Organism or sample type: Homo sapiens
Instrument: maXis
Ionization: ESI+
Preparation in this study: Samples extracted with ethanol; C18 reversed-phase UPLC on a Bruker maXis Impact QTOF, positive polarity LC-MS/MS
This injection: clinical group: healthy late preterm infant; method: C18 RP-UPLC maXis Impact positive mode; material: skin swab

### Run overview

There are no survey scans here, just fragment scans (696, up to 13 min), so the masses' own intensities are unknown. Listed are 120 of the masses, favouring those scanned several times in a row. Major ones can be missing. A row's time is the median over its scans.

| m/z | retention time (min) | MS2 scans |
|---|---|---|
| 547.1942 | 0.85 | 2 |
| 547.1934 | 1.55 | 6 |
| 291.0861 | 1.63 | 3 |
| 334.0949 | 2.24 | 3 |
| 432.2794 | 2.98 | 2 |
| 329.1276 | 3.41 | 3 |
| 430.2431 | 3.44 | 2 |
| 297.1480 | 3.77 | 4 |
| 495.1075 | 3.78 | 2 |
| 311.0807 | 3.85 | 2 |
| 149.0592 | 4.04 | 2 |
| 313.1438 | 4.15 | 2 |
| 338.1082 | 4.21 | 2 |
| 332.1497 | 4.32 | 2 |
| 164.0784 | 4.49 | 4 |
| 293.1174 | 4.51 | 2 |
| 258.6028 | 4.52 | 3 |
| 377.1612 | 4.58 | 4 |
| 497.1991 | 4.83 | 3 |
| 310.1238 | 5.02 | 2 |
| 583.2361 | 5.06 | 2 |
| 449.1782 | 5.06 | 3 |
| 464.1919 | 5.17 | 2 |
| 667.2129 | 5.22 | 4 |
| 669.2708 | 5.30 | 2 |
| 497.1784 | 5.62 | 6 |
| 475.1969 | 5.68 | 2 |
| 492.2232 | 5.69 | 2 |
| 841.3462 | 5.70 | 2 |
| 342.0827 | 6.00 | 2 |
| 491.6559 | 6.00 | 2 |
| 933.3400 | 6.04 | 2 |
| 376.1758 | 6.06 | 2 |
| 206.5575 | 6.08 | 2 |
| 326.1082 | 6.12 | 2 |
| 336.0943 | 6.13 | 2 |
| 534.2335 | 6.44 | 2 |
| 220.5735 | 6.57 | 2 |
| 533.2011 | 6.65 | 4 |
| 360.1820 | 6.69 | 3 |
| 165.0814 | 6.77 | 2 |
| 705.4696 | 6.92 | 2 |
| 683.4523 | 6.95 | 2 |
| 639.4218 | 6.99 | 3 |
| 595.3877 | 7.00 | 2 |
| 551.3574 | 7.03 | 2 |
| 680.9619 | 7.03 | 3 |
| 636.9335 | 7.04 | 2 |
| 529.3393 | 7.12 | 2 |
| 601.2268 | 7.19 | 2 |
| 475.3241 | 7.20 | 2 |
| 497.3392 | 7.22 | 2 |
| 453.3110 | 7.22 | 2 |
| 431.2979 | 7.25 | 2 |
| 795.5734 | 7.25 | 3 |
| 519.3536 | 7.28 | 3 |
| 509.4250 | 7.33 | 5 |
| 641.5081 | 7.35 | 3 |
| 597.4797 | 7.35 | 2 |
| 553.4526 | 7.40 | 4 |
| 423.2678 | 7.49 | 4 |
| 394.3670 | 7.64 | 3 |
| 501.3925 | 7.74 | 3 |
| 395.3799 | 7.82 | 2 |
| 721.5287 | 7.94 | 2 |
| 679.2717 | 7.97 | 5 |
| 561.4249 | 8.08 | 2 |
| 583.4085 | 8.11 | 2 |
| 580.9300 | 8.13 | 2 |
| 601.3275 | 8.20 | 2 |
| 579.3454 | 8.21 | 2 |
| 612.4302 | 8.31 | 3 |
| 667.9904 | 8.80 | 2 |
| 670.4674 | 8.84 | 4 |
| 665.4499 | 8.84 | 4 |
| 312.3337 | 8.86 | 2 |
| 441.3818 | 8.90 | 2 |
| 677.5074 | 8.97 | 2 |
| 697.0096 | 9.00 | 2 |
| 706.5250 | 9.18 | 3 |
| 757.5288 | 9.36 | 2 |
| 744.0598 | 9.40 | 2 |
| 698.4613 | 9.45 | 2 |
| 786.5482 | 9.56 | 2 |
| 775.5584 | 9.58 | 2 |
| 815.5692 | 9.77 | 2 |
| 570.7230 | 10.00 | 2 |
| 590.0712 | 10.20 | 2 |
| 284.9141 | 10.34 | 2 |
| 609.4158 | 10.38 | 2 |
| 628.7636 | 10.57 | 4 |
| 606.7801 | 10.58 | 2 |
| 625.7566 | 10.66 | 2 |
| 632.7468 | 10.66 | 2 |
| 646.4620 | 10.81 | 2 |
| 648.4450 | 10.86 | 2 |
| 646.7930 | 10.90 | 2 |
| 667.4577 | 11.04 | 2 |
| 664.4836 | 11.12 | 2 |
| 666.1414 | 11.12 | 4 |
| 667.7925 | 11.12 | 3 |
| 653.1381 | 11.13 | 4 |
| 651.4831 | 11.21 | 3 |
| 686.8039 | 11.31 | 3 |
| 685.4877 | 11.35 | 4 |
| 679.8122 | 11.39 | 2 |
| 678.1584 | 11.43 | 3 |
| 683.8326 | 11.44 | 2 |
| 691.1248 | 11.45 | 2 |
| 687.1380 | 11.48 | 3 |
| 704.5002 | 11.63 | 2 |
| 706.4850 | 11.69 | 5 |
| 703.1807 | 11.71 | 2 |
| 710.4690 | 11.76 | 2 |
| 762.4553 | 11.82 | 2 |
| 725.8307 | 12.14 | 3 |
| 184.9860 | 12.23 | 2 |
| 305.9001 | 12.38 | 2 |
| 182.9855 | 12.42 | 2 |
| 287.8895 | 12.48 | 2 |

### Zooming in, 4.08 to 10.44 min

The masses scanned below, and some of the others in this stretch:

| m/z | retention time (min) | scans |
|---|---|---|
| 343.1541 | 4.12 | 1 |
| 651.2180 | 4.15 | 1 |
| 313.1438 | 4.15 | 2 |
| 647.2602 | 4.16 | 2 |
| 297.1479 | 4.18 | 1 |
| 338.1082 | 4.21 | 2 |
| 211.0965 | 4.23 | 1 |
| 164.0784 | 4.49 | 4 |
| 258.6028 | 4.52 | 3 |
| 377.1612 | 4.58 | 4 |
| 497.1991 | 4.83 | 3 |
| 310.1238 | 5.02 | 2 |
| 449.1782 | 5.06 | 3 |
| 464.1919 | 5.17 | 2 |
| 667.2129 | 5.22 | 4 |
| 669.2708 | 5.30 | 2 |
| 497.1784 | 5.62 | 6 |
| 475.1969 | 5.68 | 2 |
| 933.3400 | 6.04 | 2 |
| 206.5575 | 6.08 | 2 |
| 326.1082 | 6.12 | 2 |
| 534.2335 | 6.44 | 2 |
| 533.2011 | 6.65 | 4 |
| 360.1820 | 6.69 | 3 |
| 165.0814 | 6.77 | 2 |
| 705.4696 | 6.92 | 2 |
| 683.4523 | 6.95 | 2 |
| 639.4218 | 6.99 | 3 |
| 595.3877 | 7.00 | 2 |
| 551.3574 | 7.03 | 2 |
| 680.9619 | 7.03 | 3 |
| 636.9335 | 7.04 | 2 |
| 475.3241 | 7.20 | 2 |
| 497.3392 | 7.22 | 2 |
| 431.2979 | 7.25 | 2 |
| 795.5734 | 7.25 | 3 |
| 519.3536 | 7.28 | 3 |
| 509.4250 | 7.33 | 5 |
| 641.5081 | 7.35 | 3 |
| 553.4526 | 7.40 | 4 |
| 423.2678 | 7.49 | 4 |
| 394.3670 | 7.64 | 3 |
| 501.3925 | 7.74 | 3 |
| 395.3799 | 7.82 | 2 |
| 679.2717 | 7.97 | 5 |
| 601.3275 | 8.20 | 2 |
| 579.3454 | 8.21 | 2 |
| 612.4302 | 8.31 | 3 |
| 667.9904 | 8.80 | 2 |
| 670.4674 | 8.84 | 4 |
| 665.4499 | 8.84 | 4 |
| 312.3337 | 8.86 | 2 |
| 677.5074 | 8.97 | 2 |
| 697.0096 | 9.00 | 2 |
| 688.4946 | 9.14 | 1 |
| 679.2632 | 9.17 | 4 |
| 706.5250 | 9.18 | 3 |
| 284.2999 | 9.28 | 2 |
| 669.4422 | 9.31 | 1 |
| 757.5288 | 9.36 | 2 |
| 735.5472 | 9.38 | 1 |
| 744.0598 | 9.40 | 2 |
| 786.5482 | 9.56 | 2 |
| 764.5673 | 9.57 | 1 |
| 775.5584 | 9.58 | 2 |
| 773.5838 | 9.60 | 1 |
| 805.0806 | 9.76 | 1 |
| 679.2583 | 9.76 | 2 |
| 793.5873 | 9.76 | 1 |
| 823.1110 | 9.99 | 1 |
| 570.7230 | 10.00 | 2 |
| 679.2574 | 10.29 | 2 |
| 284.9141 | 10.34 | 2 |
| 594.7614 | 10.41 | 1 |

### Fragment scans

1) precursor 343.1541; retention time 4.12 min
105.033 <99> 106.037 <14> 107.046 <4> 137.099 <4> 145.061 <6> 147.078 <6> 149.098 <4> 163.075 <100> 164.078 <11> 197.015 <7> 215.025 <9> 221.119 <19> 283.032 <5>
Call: Ion C20H23O5+, likely [M+H]+ of C20H22O5; structure open. A better scan would help confirm this.
Peaks: 105.033 C7H5O+; 163.075 C10H11O2+; 221.119 C13H17O3+
Possible structures for C20H22O5 [M+H]+ (probability): Di(propylene glycol) dibenzoate, CC(COCC(C)OC(=O)c1ccccc1)OC(=O)c1ccccc1, p=20%; 3-(3-benzoyloxypropoxy)propyl benzoate, O=C(OCCCOCCCOC(=O)c1ccccc1)c1ccccc1, p=3%; none of these, p=77%

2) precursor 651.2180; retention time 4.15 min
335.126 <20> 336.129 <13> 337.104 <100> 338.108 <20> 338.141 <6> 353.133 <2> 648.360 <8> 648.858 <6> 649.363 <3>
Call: Tentative composition C36H36NaO10+.

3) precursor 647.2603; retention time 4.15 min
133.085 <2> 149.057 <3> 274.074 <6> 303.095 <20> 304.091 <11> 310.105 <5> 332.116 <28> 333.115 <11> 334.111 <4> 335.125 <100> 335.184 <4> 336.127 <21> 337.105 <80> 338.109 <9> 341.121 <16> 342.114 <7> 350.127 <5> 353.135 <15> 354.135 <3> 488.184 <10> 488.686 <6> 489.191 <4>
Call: Tentative composition C38H40NaO8+.
Peaks: 333.115 C21H17O4+

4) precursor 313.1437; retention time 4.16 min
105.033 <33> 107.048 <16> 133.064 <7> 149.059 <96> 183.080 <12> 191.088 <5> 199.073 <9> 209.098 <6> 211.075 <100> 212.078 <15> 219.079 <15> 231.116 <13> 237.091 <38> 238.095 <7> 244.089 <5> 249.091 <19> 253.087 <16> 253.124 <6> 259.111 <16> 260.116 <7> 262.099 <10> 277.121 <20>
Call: Ion C19H21O4+, likely [M+H]+ of C19H20O4; structure open.
Peaks: 105.033 C7H5O+; 107.048 C7H7O+; 133.064 C9H9O+; 149.059 C9H9O2+; 183.080 C13H11O+; 191.088 C15H11+; 209.098 C15H13O+; 211.075 C14H11O2+; 219.079 C16H11O+; 231.116 C18H15+; 237.091 C16H13O2+ loss of C3H8O2; 249.091 C17H13O2+; 253.087 C16H13O3+ loss of C3H8O; 253.124 C17H17O2+ loss of C2H4O2; 259.111 C19H15O+ loss of 3 H2O; 277.121 C19H17O2+ loss of 2 H2O

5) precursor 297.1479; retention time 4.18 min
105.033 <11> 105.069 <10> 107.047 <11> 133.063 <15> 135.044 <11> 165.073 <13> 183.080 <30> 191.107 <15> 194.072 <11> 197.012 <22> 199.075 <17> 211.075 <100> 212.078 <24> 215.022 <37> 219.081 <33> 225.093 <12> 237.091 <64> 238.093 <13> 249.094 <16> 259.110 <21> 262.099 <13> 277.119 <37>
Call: Ion C19H21O3+, likely [M+H]+ of C19H20O3; structure open. A better scan would help confirm this.
Peaks: 105.033 C7H5O+; 105.069 C8H9+; 133.063 C9H9O+; 135.044 C8H7O2+; 183.080 C13H11O+; 191.107 C12H15O2+; 199.075 C13H11O2+ loss of C6H10O; 211.075 C14H11O2+ loss of C5H10O; 219.081 C16H11O+; 225.093 C15H13O2+ loss of C4H8O; 237.091 C16H13O2+ loss of C3H8O; 249.094 C17H13O2+

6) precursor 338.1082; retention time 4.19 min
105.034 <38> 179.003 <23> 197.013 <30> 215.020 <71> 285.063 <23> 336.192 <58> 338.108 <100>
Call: Tentative composition C18H18NaO5+. What was isolated is the M+1 isotope of that ion.

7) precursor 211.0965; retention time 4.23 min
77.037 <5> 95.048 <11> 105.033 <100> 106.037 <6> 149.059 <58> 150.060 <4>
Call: [M+H]+ of C11H14O4, probably 2-(2-Hydroxyethoxy)ethyl benzoate, O=C(OCCOCCO)c1ccccc1. Likely class: Benzene and substituted derivatives.
Peaks: 77.037 C6H5+ phenyl; 95.048 C6H7O+; 105.033 C7H5O+ benzoyl; 149.059 C9H9O2+ loss of C2H6O2
Possible structures for C11H14O4 [M+H]+ (probability): 2-(2-Hydroxyethoxy)ethyl benzoate, O=C(OCCOCCO)c1ccccc1, p=75%; none of these, p=25%

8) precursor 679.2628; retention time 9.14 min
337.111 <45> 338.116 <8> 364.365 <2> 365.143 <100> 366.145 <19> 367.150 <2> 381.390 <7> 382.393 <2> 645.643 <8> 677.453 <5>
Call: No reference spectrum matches. Tentative formulas, best first: C33H43O15+ 0.33.

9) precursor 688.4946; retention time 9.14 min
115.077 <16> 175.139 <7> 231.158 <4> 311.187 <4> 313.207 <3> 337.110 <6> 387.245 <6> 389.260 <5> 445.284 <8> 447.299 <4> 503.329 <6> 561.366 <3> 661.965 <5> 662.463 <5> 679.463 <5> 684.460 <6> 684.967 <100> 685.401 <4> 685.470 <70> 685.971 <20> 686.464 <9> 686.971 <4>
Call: Tentative composition C37H70NO10+. This ion alone may not settle the call. Much of the strong signal is not assigned to this ion.

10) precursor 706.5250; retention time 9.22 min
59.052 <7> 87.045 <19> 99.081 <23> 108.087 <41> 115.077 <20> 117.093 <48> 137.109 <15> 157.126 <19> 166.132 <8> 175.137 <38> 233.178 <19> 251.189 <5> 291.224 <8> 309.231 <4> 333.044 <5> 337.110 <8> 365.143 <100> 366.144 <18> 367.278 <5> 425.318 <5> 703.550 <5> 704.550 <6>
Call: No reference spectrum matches. No formula scored well. Fragments with one fitting formula: 137.109 C8H13N2+, 87.045 C4H7O2+.

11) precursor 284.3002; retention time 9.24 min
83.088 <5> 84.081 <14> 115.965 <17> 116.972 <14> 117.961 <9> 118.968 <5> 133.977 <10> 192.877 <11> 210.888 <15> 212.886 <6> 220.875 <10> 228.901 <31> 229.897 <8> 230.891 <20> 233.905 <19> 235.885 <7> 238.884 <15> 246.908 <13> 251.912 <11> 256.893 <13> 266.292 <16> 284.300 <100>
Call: Reads as inorganic or metal-containing ion.

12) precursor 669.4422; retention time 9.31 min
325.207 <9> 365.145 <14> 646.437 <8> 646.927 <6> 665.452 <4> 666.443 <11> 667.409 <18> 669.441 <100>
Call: Tentative composition C35H67NaO8P+. This ion alone may not settle the call.

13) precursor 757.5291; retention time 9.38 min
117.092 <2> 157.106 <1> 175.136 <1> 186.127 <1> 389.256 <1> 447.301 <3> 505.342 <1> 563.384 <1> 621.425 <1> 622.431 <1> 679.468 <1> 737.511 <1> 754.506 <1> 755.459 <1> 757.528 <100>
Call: Tentative composition C42H75N2NaO6P+. This ion alone may not settle the call.
Peaks: 117.092 C6H13O2+; 757.528 precursor

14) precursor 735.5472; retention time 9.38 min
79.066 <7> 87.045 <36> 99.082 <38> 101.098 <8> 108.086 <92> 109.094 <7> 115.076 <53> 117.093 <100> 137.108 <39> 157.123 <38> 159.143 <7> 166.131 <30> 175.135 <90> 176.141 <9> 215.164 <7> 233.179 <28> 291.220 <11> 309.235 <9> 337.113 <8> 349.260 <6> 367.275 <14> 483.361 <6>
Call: Tentative composition C42H76N2O6P+. A better scan would help confirm this.
Peaks: 87.045 C4H7O2+; 99.082 C6H11O+; 101.098 C6H13O+; 115.076 C6H11O2+; 117.093 C6H13O2+; 157.123 C9H17O2+; 215.164 C12H23O3+

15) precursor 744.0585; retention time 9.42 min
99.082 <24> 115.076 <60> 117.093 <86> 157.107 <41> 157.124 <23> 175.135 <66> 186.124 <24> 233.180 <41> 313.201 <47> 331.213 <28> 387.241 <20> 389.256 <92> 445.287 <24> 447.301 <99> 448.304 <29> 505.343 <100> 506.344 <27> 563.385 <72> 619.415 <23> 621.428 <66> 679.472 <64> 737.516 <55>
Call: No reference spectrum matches. No formula scored well. Fragments with one fitting formula: 157.124 C9H17O2+.

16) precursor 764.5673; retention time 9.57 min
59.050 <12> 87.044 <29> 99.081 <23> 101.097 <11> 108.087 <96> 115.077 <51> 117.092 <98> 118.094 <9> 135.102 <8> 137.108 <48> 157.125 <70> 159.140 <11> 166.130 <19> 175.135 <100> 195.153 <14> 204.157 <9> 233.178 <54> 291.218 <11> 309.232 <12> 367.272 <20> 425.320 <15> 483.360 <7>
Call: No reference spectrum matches. No formula scored well. Fragments with one fitting formula: 137.108 C8H13N2+, 87.044 C4H7O2+, 59.050 C3H7O+.

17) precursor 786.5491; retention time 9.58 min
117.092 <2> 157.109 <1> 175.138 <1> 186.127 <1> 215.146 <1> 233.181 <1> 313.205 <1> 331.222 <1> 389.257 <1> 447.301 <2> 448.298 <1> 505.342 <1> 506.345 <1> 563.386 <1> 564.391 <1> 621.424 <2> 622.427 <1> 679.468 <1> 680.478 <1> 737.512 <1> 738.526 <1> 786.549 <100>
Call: A weak lead: PC O-36:6, C44H78NO7P, [M+Na]+. This ion alone may not settle the call.
Peaks: 117.092 C6H13O2+; 215.146 C15H19O+; 786.549 precursor

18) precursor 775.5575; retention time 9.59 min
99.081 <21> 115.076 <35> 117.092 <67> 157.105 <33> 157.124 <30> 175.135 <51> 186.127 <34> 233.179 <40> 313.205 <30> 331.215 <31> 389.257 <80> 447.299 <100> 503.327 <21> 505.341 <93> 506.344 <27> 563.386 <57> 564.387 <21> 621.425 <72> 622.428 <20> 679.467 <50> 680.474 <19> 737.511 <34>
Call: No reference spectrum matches. No formula scored well. Fragments with one fitting formula: 157.124 C9H17O2+.

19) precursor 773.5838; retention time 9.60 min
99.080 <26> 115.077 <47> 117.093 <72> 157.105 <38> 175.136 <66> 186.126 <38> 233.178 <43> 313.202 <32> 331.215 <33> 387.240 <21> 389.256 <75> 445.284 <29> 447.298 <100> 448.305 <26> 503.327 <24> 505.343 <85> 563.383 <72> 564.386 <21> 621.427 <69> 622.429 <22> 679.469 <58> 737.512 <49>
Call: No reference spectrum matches. No formula scored well. Fragments with one fitting formula: 115.077 C6H11O2+.

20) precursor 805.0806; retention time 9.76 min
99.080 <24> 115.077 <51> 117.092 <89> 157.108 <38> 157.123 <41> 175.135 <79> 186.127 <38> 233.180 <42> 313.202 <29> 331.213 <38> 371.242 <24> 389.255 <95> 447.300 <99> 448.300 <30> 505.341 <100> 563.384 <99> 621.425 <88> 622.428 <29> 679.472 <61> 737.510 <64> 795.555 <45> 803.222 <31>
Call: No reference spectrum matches. No formula scored well. Fragments with one fitting formula: 115.077 C6H11O2+.

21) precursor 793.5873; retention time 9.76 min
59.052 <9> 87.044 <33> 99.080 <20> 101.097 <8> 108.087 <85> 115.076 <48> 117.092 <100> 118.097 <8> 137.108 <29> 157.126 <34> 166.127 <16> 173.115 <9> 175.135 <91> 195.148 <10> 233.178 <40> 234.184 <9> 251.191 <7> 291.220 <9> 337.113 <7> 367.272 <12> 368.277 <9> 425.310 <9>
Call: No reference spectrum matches. No formula scored well. Fragments with one fitting formula: 137.108 C8H13N2+, 87.044 C4H7O2+.

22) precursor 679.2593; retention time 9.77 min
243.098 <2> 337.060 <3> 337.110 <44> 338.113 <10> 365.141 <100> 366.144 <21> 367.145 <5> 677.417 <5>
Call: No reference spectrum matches. Tentative formulas, best first: C33H43O15+ 0.43; C31H44NaO15+ 0.10.

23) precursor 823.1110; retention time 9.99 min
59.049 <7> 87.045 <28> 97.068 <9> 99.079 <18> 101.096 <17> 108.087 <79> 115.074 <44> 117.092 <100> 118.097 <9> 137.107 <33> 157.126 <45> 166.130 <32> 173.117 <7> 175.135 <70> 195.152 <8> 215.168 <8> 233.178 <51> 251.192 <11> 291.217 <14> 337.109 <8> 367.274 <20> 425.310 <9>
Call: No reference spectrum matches. No formula scored well. Fragments with one fitting formula: 87.045 C4H7O2+, 59.049 C3H7O+.

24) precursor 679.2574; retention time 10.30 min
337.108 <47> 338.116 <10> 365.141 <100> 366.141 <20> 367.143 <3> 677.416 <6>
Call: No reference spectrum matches. Tentative formulas, best first: C33H43O15+ 0.23; C40H39O10+ 0.09.

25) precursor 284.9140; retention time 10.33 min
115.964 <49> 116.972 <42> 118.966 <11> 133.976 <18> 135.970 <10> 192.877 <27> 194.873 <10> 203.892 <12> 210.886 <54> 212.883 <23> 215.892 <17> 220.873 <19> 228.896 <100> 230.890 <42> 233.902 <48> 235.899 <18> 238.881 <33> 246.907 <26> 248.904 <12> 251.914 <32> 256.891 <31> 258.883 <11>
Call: Reads as inorganic or metal-containing ion.

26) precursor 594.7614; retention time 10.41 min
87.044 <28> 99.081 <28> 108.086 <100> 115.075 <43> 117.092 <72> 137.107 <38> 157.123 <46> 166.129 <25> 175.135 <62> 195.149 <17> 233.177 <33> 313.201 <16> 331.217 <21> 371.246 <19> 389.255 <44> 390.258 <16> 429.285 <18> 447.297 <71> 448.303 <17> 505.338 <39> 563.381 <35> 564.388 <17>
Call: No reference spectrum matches. No formula scored well. Fragments with one fitting formula: 87.044 C4H7O2+.

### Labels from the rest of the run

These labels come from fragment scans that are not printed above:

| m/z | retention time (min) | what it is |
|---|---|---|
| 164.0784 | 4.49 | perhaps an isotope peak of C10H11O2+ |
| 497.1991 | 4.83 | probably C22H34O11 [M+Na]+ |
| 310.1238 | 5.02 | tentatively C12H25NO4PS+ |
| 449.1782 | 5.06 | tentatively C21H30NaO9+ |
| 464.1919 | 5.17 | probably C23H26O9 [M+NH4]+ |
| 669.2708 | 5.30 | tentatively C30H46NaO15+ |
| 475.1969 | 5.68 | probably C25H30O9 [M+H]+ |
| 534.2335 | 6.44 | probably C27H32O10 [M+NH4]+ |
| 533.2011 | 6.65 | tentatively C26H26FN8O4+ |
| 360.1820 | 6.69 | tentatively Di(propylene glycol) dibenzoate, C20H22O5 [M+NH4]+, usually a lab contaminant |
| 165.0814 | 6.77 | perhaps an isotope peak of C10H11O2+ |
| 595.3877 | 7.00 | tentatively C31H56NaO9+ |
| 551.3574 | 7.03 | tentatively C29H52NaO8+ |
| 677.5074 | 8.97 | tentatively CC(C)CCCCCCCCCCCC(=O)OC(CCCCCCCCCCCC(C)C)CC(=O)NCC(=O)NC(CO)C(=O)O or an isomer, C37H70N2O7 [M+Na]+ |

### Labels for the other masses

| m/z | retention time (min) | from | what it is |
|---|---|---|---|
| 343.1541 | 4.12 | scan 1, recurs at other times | probably C20H22O5 [M+H]+ (perhaps background, or a peak's tail) |
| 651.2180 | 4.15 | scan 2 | tentatively C36H36NaO10+ |
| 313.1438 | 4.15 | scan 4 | probably C19H20O4 [M+H]+ |
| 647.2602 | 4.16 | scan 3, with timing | probably [2M+Na]+ of the molecule that gives 313.1438 (C19H20O4) |
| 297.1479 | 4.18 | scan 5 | probably C19H20O3 [M+H]+ |
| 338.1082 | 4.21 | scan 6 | perhaps an isotope peak of C18H18NaO5+ |
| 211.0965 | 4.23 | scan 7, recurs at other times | likely 2-(2-Hydroxyethoxy)ethyl benzoate, C11H14O4 [M+H]+, usually a lab contaminant (perhaps background, or a peak's tail) |
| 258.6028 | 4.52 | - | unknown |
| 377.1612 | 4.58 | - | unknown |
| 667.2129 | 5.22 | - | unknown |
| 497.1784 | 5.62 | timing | probably [M+Na]+ of the molecule that gives 475.1969 (C25H30O9) |
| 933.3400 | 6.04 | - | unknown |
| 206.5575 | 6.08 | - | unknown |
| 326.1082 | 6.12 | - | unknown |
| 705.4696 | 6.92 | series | likely an ethoxylated polymer, in a series with steps of C2H4O |
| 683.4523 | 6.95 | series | likely an ethoxylated polymer, in a series with steps of C2H4O |
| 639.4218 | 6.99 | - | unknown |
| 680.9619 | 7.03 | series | likely an ethoxylated polymer, in a series with steps of C2H4O |
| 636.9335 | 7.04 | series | likely an ethoxylated polymer, in a series with steps of C2H4O |
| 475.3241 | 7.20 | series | likely an ethoxylated polymer, in a series with steps of C2H4O |
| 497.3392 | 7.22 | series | likely an ethoxylated polymer, in a series with steps of C2H4O |
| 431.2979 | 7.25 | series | likely an ethoxylated polymer, in a series with steps of C2H4O |
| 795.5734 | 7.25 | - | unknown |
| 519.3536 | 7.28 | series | likely an ethoxylated polymer, in a series with steps of C2H4O |
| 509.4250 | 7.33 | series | likely an ethoxylated polymer, in a series with steps of C2H4O |
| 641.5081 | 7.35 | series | likely an ethoxylated polymer, in a series with steps of C2H4O |
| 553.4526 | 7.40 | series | likely an ethoxylated polymer, in a series with steps of C2H4O |
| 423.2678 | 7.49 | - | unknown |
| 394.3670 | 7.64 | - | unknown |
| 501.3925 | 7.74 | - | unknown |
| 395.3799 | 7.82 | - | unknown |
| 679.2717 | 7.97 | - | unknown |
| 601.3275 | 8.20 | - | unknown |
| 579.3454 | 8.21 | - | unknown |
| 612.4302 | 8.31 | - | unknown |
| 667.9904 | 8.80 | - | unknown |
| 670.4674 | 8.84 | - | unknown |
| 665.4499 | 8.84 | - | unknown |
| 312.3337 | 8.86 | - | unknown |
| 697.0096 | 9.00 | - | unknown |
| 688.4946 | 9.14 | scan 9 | tentatively C37H70NO10+ (the spectrum may be mixed) |
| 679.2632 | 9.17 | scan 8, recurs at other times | unknown (perhaps background, or a peak's tail) |
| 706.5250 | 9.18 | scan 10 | unknown |
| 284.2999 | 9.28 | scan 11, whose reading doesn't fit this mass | unknown |
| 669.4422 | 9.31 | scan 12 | tentatively C35H67NaO8P+ |
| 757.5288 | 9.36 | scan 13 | tentatively C42H75N2NaO6P+ |
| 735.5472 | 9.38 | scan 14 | tentatively C42H76N2O6P+ |
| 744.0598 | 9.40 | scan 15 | unknown |
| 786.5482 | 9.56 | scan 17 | tentatively PC O-36:6, C44H78NO7P [M+Na]+ |
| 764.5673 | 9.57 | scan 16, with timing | probably [M+H]+ of the molecule that gives 786.5482 (tentatively PC O-36:6) |
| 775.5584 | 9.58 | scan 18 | unknown |
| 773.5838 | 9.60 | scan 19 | unknown |
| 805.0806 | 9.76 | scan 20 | unknown |
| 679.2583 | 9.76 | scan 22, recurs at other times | unknown (perhaps background, or a peak's tail) |
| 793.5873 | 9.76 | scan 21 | unknown |
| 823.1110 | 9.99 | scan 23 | unknown |
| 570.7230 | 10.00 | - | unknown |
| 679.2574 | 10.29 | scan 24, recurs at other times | unknown (perhaps background, or a peak's tail) |
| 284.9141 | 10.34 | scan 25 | probably an inorganic or metal-containing ion |
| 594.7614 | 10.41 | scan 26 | unknown |

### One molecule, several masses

- At 4.15 min, 2 masses probably come from one molecule, C19H20O4: 313.1438 [M+H]+ and 647.2602 [2M+Na]+.
- At 5.68 min, 2 masses probably come from one molecule, C25H30O9: 475.1969 [M+H]+ and 497.1784 [M+Na]+.
- At 9.56 min, 2 masses probably come from one molecule, tentatively PC O-36:6 (C44H78NO7P): 786.5482 [M+Na]+ and 764.5673 [M+H]+.